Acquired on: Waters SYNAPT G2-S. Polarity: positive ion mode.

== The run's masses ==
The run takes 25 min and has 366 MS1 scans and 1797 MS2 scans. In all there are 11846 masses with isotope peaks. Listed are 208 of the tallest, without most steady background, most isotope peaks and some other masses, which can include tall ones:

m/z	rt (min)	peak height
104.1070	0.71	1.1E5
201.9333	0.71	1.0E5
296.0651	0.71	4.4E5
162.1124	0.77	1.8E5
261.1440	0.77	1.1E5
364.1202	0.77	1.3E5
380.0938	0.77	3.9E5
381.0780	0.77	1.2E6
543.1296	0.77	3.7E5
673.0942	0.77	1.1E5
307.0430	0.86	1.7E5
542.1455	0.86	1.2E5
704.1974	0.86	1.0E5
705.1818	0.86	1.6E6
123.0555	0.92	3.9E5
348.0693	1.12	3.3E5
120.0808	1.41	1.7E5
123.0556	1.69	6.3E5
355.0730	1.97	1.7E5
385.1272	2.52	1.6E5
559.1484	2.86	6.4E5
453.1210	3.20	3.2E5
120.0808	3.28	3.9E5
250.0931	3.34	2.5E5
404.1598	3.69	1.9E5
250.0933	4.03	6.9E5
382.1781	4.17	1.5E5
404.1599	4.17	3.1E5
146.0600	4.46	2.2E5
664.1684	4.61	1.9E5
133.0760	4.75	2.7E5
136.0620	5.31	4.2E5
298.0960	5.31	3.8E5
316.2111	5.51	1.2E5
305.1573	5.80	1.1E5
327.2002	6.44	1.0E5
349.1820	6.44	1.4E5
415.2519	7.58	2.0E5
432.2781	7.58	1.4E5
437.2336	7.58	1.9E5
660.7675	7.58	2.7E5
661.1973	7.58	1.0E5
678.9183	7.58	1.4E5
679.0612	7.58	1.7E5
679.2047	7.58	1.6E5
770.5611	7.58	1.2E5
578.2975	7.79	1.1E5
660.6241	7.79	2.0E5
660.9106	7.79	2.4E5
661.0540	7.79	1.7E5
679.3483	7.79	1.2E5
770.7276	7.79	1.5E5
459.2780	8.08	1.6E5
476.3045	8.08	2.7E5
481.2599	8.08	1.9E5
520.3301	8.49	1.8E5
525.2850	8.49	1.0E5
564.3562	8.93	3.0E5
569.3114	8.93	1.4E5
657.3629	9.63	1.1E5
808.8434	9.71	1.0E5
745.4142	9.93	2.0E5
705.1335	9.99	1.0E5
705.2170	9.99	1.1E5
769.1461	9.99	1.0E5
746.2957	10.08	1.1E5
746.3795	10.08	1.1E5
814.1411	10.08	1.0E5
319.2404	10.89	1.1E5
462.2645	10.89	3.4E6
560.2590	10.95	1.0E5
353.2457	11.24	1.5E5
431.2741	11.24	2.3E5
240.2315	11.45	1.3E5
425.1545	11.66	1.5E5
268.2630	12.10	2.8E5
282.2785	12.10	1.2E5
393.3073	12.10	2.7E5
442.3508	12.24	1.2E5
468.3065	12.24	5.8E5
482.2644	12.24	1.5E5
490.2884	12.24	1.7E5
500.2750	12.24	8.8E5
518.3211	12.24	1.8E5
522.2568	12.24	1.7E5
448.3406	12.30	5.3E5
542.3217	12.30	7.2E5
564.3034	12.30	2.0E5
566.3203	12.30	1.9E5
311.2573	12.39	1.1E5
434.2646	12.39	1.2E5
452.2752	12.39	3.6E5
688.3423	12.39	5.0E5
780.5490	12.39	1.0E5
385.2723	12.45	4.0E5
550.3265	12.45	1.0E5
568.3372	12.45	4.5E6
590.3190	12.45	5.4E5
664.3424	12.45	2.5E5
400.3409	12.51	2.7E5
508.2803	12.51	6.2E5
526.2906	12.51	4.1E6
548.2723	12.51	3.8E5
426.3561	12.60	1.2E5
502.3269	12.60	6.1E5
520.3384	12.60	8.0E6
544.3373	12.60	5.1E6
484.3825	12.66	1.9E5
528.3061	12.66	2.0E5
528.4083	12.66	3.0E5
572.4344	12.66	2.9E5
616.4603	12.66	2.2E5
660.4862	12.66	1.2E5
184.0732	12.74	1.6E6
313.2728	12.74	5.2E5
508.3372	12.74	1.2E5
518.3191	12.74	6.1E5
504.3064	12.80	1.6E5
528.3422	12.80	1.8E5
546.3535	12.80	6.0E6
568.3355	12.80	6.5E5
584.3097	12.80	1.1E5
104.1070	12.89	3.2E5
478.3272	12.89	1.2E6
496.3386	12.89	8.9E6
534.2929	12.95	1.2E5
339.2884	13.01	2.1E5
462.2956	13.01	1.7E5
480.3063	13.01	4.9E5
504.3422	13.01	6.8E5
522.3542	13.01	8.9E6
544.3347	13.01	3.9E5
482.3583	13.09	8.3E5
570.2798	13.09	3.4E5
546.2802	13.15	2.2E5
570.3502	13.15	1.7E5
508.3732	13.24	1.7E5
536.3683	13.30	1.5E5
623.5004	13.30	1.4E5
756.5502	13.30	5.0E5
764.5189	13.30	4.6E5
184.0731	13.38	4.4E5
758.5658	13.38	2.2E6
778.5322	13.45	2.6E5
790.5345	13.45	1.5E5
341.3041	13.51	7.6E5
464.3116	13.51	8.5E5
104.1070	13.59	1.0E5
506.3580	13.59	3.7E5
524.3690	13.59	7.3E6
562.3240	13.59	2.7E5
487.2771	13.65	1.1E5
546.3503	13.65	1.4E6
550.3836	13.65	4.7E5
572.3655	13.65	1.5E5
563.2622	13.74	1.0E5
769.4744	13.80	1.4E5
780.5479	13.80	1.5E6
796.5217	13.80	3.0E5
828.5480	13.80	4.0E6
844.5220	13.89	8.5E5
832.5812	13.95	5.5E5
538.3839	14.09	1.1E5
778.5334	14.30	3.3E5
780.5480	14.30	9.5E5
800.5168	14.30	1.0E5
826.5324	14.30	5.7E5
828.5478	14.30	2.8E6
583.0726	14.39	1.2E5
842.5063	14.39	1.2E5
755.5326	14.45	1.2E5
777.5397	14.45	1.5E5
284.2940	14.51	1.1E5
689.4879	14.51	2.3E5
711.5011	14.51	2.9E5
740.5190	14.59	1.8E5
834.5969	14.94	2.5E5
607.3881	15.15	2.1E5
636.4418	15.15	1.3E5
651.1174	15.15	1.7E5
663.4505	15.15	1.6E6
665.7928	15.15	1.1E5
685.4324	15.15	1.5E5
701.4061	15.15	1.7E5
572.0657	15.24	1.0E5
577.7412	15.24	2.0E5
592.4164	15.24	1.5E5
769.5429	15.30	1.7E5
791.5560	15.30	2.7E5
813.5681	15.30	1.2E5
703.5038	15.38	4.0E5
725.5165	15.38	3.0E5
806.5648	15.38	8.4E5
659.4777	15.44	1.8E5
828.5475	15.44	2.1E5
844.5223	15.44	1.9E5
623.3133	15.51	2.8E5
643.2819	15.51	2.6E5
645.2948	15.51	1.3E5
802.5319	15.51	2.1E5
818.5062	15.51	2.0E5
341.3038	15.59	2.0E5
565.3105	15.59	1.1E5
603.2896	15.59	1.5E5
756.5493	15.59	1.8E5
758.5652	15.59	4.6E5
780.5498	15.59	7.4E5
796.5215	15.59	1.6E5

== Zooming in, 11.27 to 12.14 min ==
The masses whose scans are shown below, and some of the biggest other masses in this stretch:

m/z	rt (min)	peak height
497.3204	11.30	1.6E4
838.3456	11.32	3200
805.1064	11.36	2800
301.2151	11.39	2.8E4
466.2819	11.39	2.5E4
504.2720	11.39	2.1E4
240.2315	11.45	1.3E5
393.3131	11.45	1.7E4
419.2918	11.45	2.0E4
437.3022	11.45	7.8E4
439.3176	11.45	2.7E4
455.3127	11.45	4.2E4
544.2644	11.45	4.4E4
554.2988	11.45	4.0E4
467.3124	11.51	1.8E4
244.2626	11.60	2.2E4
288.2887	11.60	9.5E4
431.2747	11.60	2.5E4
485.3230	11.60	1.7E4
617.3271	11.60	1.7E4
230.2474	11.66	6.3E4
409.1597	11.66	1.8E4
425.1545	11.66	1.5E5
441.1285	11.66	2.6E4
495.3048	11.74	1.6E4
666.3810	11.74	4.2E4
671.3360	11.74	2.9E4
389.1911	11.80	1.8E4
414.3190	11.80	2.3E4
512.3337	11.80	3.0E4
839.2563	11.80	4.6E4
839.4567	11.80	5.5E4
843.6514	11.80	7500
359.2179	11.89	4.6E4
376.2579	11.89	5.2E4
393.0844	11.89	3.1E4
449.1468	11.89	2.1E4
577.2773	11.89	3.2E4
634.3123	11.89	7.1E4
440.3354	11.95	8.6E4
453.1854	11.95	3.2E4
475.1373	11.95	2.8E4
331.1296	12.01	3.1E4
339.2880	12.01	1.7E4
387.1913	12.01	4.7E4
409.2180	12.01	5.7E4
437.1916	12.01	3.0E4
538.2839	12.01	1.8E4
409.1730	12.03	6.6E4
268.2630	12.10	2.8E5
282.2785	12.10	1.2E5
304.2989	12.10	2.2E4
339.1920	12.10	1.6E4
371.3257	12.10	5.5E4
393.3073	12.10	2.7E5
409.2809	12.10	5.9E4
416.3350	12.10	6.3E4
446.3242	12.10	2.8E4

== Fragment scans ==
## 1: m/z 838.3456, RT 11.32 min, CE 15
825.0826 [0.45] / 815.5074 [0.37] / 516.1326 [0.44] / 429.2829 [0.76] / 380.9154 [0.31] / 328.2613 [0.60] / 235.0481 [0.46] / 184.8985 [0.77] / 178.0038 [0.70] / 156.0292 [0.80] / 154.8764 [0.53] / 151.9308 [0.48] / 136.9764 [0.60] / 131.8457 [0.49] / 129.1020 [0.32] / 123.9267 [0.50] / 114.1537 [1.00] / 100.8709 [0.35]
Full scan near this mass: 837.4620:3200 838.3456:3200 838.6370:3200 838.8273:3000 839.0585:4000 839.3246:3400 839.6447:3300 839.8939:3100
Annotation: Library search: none. No formula scored well. The spectrum may be mixed.

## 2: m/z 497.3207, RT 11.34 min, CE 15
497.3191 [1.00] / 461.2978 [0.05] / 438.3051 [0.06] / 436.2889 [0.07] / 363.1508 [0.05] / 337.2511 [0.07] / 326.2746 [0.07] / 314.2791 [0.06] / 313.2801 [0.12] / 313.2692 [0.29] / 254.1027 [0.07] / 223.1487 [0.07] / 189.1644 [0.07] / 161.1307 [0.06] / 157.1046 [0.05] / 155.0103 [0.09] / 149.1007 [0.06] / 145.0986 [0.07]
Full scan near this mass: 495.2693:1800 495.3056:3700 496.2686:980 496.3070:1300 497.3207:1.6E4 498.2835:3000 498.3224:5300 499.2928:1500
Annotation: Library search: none. No formula scored well.

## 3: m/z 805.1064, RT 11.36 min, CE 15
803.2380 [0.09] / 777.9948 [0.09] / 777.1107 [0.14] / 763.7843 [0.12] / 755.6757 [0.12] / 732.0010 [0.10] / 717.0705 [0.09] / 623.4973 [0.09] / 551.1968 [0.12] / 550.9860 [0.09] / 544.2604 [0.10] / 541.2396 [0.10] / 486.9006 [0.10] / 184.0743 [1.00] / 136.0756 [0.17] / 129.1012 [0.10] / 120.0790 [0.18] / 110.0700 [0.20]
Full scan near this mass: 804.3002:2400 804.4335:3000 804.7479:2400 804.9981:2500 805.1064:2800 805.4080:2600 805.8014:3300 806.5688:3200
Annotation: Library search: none. No formula scored well. The spectrum may be mixed.

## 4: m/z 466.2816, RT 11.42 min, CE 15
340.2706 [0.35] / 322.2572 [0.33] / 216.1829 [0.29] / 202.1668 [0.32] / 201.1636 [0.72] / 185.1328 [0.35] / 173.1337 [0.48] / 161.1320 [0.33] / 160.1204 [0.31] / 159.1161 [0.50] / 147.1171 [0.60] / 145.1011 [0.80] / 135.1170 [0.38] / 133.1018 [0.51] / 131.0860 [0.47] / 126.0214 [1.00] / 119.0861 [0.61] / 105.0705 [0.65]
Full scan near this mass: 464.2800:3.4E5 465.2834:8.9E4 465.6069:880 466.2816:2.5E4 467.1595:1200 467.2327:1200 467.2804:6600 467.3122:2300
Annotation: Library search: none. No formula scored well. Low-mass fragments fit 161.1320 C12H17+, 159.1161 C12H15+, 147.1171 C11H15+, 145.1011 C11H13+, 135.1170 C10H15+, 133.1018 C10H13+, 131.0860 C10H11+, 119.0861 C9H11+, 105.0705 C8H9+.

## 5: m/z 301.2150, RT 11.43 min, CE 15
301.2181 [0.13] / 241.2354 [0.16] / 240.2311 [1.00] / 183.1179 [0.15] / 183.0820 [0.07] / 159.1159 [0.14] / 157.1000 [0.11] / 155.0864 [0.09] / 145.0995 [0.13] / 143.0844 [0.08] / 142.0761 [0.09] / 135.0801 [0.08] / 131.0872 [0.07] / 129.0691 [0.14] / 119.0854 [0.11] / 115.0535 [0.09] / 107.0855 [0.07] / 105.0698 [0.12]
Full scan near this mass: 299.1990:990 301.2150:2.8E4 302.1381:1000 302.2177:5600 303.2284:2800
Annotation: Ion formula C20H29O2+; adduct and structure open. Some main peaks are unassigned, so the spectrum may be mixed.

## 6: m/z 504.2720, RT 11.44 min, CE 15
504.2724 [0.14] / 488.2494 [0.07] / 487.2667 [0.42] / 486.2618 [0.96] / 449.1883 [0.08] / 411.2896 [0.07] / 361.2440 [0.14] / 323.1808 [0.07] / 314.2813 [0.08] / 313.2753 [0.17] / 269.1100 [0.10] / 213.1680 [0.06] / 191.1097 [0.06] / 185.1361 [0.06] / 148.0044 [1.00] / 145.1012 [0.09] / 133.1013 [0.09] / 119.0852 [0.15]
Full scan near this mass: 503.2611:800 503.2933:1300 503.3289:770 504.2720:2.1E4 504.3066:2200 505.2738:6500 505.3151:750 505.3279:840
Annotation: Ion C26H43NNaO5S+, likely [M+Na]+ of C26H43NO5S; structure open. Confidence 0.77.
Candidates for C26H43NO5S [M+Na]+, with the chance of each:
- CC(CCC(=O)NCCS(=O)(=O)O)C1CCC2C3CC=C4CC(O)CCC4(C)C3CCC12C: 0.37
- CC(CCC(=O)NCCS(=O)(=O)O)C1CCC2C3CCC4CC=CCC4(C)C3CC(O)C12C (in silico): 0.05
- none of these: 0.58
Fragment ions:
- 119.0852 = C9H11+
- 133.1013 = C10H13+
- 145.1012 = C11H13+
- 148.0044 = C2H7NNaO3S+
- 185.1361 = C11H21S+
- 191.1097 = C9H19O2S+
- 213.1680 = C13H25S+
- 313.2753 = C19H37O3+
- 323.1808 = C20H28NaS+
- 361.2440 = C22H35NOS+•
- 504.2724 = C26H43NNaO5S+ precursor

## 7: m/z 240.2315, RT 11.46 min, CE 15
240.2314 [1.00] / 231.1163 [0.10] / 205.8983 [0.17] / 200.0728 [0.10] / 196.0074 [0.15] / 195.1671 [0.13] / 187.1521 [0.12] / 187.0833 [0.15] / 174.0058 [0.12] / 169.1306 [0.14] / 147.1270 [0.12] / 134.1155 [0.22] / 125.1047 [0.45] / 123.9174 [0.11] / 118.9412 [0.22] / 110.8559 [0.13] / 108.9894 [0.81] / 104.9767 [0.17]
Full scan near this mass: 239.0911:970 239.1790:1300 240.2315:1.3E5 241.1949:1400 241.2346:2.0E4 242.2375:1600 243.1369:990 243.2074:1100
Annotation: Ion formula C15H30NO+; adduct and structure open. A better scan would help confirm this. Some main peaks are unassigned, so the spectrum may be mixed.

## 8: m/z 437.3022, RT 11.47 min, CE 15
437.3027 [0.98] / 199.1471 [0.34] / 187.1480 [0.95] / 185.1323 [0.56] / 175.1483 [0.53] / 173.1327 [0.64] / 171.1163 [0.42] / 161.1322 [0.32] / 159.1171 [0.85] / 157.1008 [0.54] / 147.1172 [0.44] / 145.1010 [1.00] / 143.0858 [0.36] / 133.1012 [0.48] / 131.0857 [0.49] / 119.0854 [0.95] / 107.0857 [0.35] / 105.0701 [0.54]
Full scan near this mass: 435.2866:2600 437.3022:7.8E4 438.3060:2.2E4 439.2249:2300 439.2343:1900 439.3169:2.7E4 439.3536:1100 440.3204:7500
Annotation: Tentative composition C29H41O3+. Confidence 0.86.
Fragment ions:
- 105.0701 = C8H9+
- 107.0857 = C8H11+
- 119.0854 = C9H11+
- 131.0857 = C10H11+
- 133.1012 = C10H13+
- 143.0858 = C11H11+
- 145.1010 = C11H13+
- 147.1172 = C11H15+
- 157.1008 = C12H13+
- 159.1171 = C12H15+
- 161.1322 = C12H17+
- 171.1163 = C13H15+
- 173.1327 = C13H17+
- 175.1483 = C13H19+
- 185.1323 = C14H17+
- 187.1480 = C14H19+
- 199.1471 = C15H19+
- 437.3027 = C29H41O3+ precursor

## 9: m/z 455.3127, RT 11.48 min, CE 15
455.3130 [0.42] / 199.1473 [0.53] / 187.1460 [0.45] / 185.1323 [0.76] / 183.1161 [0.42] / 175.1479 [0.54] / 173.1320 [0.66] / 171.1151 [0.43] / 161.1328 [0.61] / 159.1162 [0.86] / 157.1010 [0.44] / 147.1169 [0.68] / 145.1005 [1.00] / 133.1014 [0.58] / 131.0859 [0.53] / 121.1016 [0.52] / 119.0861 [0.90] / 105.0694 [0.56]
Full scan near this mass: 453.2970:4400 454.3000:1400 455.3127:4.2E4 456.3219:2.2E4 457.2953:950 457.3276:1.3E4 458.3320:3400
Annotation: Ion formula C29H43O4+; adduct and structure open. Confidence 1.00.
Fragment ions:
- 105.0694 = C8H9+
- 119.0861 = C9H11+
- 121.1016 = C9H13+
- 131.0859 = C10H11+
- 133.1014 = C10H13+
- 145.1005 = C11H13+
- 147.1169 = C11H15+
- 157.1010 = C12H13+
- 159.1162 = C12H15+
- 161.1328 = C12H17+
- 173.1320 = C13H17+
- 175.1479 = C13H19+
- 183.1161 = C14H15+
- 185.1323 = C14H17+
- 199.1473 = C15H19+
- 455.3130 = C29H43O4+ precursor

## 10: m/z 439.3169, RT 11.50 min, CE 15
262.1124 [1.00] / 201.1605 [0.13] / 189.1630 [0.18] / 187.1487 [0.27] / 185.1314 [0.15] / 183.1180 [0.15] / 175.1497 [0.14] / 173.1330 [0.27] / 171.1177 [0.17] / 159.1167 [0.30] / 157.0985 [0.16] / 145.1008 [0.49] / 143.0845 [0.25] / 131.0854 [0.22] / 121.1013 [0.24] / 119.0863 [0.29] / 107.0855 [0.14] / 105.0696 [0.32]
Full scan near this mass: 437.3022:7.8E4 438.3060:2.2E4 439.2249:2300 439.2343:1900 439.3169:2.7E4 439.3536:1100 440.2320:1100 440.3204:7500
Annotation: Tentative composition C29H43O3+. Confidence 0.66.
Fragment ions:
- 105.0696 = C8H9+
- 107.0855 = C8H11+
- 119.0863 = C9H11+
- 121.1013 = C9H13+
- 131.0854 = C10H11+
- 145.1008 = C11H13+
- 159.1167 = C12H15+
- 171.1177 = C13H15+
- 173.1330 = C13H17+
- 187.1487 = C14H19+
- 189.1630 = C14H21+

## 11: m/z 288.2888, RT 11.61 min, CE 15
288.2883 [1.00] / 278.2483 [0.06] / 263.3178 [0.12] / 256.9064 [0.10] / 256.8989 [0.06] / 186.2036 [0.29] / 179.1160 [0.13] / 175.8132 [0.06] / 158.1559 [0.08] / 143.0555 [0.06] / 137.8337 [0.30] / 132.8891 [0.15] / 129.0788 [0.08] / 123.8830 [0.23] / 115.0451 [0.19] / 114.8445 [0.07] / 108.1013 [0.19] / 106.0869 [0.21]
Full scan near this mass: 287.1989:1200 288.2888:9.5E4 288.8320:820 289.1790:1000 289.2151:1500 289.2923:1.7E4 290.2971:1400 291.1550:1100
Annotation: Tentative composition C17H38NO2+. Some main peaks are unassigned, so the spectrum may be mixed.

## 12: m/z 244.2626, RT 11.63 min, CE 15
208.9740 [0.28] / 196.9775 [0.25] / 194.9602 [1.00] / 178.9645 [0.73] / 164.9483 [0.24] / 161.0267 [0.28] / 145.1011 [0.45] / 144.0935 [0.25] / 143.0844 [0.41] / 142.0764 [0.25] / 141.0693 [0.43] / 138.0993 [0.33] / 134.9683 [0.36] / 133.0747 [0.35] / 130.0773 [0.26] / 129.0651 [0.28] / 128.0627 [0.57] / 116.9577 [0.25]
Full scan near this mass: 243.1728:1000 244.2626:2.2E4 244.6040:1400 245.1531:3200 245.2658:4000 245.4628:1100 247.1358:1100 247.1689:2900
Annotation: Tentative composition C15H34NO+. A better scan would help confirm this. Some main peaks are unassigned, so the spectrum may be mixed.

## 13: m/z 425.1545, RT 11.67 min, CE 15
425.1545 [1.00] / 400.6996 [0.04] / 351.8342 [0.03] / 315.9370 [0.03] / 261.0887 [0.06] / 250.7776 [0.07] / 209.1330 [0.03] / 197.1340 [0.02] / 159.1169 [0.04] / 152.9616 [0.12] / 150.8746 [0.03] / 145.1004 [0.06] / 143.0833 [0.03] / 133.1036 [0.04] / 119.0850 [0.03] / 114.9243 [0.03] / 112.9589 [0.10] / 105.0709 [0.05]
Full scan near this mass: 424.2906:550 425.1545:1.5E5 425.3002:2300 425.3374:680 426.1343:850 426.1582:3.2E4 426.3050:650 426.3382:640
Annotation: Tentative composition C22H26NaO7+. A better scan would help confirm this.

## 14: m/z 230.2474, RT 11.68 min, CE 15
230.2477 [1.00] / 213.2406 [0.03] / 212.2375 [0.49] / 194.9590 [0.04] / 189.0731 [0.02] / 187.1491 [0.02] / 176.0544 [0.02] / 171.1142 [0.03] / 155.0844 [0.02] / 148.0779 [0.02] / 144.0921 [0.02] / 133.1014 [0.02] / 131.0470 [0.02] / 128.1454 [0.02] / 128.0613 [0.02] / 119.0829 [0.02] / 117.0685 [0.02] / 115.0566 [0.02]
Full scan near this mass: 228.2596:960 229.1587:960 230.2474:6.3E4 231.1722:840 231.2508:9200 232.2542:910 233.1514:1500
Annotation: Tentative composition C14H32NO+. Confidence 0.81.
Candidates for C14H31NO [M+H]+, with the chance of each:
- 12-(dimethylamino)dodecan-6-ol, CCCCCC(O)CCCCCCN(C)C: 0.06
- 1-(dimethylamino)dodecan-2-ol, CCCCCCCCCCC(O)CN(C)C: 0.04
- 12-(dimethylamino)dodecan-2-ol, CC(O)CCCCCCCCCCN(C)C: 0.03
- none of these: 0.87
Fragment ions:
- 212.2375 = C14H30N+
- 230.2477 = C14H32NO+ precursor

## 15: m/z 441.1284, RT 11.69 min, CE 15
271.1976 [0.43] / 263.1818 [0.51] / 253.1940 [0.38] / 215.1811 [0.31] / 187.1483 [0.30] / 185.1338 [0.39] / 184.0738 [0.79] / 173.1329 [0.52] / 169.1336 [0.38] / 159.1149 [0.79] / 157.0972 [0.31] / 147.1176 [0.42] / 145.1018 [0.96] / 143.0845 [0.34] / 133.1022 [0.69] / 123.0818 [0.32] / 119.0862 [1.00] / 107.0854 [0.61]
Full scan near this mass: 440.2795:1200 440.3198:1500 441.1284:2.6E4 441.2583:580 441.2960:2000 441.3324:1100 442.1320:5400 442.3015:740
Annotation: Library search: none. No formula scored well. Low-mass fragments fit 173.1329 C13H17+, 147.1176 C11H15+, 145.1018 C11H13+, 119.0862 C9H11+, 107.0854 C8H11+.

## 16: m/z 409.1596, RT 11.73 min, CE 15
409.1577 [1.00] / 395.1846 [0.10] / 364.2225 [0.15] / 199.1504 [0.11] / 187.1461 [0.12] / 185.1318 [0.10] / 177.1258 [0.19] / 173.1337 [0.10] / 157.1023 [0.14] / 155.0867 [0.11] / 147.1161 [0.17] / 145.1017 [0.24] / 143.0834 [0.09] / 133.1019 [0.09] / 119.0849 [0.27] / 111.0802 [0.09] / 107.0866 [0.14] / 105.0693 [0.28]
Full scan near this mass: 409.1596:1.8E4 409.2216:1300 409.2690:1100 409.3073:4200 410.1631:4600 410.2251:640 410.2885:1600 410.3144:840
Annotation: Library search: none. No formula scored well. Low-mass fragments fit 147.1161 C11H15+, 145.1017 C11H13+, 133.1019 C10H13+, 119.0849 C9H11+, 105.0693 C8H9+.

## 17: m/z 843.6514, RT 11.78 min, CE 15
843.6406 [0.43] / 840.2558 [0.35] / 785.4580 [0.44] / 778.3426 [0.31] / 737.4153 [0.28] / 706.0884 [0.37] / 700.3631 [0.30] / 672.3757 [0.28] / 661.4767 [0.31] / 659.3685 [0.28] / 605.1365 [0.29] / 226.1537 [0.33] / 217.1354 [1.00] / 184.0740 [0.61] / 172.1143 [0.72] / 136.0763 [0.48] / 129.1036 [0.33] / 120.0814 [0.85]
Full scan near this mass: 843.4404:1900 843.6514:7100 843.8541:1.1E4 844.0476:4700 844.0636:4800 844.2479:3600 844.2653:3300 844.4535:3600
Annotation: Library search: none. No formula scored well. Low-mass fragments fit 136.0763 C8H10NO+, 120.0814 C8H10N+. The spectrum may be mixed.

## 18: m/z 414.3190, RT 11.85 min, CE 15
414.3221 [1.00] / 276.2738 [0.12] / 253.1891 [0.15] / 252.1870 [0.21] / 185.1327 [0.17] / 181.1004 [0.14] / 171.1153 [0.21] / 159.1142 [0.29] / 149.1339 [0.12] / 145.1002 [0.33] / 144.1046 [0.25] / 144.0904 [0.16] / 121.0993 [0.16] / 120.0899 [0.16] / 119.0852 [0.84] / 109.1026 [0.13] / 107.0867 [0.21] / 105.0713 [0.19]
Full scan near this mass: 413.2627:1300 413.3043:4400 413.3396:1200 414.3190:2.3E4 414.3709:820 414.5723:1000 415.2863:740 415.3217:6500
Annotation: Tentative composition C23H44NO5+. This spectrum alone may not be enough to confirm it.

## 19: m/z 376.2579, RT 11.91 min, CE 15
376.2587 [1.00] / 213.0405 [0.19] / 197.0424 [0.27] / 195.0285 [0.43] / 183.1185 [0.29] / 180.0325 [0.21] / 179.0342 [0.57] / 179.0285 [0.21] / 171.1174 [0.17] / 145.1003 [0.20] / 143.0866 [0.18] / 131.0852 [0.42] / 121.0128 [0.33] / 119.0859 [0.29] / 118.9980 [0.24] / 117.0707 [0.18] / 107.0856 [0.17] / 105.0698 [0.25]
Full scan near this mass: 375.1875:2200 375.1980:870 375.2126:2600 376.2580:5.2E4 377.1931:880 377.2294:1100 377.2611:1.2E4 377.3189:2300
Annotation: Ion formula C21H34N3O3+; adduct and structure open. A better scan would help confirm this.

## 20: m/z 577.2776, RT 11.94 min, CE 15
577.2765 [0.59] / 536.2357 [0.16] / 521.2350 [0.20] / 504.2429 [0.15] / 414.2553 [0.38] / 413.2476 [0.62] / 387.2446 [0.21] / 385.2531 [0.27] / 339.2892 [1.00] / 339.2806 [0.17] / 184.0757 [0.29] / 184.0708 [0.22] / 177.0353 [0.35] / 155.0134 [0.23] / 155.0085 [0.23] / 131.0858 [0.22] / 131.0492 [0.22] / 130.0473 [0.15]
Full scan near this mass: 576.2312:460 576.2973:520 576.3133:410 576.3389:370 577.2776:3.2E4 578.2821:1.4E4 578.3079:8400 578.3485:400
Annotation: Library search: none. No formula scored well. Low-mass fragments fit 131.0858 C10H11+.

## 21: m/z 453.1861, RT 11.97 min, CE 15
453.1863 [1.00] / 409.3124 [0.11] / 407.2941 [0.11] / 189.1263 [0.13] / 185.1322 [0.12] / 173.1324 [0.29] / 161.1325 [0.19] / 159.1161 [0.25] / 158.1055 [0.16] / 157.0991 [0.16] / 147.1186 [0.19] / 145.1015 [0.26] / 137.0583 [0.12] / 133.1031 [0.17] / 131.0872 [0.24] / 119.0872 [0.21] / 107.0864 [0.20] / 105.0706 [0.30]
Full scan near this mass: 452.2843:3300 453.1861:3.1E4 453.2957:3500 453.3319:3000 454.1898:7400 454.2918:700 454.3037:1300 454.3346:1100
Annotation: Tentative composition C24H30NaO7+. This spectrum alone may not be enough to confirm it. Confidence 0.58.
Fragment ions:
- 105.0706 = C8H9+
- 107.0864 = C8H11+
- 137.0583 = C6H10NaO2+
- 145.1015 = C11H13+
- 159.1161 = C12H15+
- 161.1325 = C12H17+
- 173.1324 = C13H17+
- 185.1322 = C14H17+
- 453.1863 = C24H30NaO7+ precursor

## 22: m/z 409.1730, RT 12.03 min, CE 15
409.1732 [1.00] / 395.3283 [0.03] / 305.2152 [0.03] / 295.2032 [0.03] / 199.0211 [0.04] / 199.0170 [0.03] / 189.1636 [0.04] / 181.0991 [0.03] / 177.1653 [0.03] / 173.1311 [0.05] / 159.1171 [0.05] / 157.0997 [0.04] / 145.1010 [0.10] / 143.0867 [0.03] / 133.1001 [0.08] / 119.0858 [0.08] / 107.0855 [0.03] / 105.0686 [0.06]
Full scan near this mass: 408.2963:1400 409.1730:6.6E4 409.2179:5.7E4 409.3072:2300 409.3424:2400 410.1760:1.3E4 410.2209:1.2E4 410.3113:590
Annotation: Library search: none. No formula scored well. Low-mass fragments fit 159.1171 C12H15+, 145.1010 C11H13+, 119.0858 C9H11+, 107.0855 C8H11+. The spectrum may be mixed.

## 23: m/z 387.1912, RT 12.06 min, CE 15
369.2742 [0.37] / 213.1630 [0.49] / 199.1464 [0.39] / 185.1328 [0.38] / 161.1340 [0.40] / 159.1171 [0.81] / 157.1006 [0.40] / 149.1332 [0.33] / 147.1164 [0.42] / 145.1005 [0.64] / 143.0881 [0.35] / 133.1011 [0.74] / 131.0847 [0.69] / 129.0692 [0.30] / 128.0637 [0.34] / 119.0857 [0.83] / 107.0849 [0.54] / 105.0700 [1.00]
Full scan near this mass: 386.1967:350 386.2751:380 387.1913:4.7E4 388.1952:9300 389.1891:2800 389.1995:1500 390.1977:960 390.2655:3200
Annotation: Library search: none. No formula scored well. Low-mass fragments fit 159.1171 C12H15+, 157.1006 C12H13+, 149.1332 C11H17+, 147.1164 C11H15+, 145.1005 C11H13+, 133.1011 C10H13+, 131.0847 C10H11+, 129.0692 C10H9+, 119.0857 C9H11+, 107.0849 C8H11+, 105.0700 C8H9+.

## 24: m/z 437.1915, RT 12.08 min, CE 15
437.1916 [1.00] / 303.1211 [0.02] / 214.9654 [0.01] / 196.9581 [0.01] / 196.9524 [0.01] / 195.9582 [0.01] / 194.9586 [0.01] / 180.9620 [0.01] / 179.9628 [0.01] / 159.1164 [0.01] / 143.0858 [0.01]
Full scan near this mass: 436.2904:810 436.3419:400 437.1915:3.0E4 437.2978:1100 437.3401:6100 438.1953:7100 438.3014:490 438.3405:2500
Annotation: Tentative composition C24H30NaO6+. A better scan would help confirm this.

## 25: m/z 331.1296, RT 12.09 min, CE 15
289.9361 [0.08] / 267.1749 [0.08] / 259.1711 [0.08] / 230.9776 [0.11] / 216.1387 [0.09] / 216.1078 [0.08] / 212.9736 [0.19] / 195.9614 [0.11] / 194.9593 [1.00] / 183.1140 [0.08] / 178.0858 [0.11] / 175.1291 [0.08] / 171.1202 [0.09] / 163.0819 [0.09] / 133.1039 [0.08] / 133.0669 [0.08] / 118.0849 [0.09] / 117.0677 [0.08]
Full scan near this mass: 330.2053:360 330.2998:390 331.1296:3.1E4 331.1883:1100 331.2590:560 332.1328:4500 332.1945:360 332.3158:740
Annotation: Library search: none. No formula scored well.

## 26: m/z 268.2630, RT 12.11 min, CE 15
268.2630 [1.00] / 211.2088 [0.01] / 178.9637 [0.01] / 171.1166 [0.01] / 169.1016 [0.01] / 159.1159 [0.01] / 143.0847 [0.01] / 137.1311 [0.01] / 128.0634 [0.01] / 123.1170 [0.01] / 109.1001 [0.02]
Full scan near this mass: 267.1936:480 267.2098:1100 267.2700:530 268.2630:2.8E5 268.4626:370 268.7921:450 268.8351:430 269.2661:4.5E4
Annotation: Ion formula C17H34NO+; adduct and structure open. A better scan would help confirm this.

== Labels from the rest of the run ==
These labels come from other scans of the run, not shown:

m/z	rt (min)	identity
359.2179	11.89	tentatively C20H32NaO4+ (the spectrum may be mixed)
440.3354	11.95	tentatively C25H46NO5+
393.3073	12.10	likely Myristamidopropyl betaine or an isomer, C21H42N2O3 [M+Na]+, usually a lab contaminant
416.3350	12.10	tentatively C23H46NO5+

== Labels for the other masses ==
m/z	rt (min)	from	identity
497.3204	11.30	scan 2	not assigned
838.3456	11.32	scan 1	not assigned
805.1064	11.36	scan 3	not assigned
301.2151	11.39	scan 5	probably C20H29O2+ (the spectrum may be mixed)
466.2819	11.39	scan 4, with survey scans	probably an isotope peak of 464.2802
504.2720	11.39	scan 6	probably C26H43NO5S [M+Na]+
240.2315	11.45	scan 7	probably C15H30NO+ (the spectrum may be mixed)
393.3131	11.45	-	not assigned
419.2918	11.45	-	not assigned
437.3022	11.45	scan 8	tentatively C29H41O3+
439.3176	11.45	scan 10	tentatively C29H43O3+
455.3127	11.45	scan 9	C29H43O4+
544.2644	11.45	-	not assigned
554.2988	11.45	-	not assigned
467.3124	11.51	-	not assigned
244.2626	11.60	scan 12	tentatively C15H34NO+ (the spectrum may be mixed)
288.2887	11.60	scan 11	tentatively C17H38NO2+ (the spectrum may be mixed)
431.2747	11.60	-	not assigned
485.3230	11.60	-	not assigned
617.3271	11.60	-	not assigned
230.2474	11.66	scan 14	tentatively C14H32NO+
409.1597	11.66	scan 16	not assigned
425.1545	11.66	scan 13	tentatively C22H26NaO7+
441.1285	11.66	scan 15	not assigned
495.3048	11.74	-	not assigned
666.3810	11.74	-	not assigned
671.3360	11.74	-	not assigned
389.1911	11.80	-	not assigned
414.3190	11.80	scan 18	tentatively C23H44NO5+
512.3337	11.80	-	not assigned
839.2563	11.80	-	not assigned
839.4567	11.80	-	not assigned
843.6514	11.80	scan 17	not assigned
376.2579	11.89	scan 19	probably C21H34N3O3+
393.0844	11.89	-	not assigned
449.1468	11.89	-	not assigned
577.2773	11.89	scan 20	not assigned
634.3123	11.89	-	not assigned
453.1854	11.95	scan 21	tentatively C24H30NaO7+
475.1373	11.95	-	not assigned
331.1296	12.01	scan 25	not assigned
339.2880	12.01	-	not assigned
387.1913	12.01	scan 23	not assigned
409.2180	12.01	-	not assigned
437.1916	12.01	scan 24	tentatively C24H30NaO6+
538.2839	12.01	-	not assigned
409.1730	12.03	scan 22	not assigned
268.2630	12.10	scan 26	probably C17H34NO+
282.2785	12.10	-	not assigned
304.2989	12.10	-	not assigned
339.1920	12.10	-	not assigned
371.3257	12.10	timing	probably [M+H]+ of the molecule that gives 393.3073 (likely Myristamidopropyl betaine or an isomer), usually a lab contaminant
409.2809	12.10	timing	probably [M+K]+ of the molecule that gives 393.3073 (likely Myristamidopropyl betaine or an isomer), usually a lab contaminant
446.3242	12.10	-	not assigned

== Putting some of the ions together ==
- At 12.10 min, 3 masses probably come from one molecule, likely Myristamidopropyl betaine or an isomer (C21H42N2O3), usually a lab contaminant: 393.3073 [M+Na]+, 371.3257 [M+H]+ and 409.2809 [M+K]+.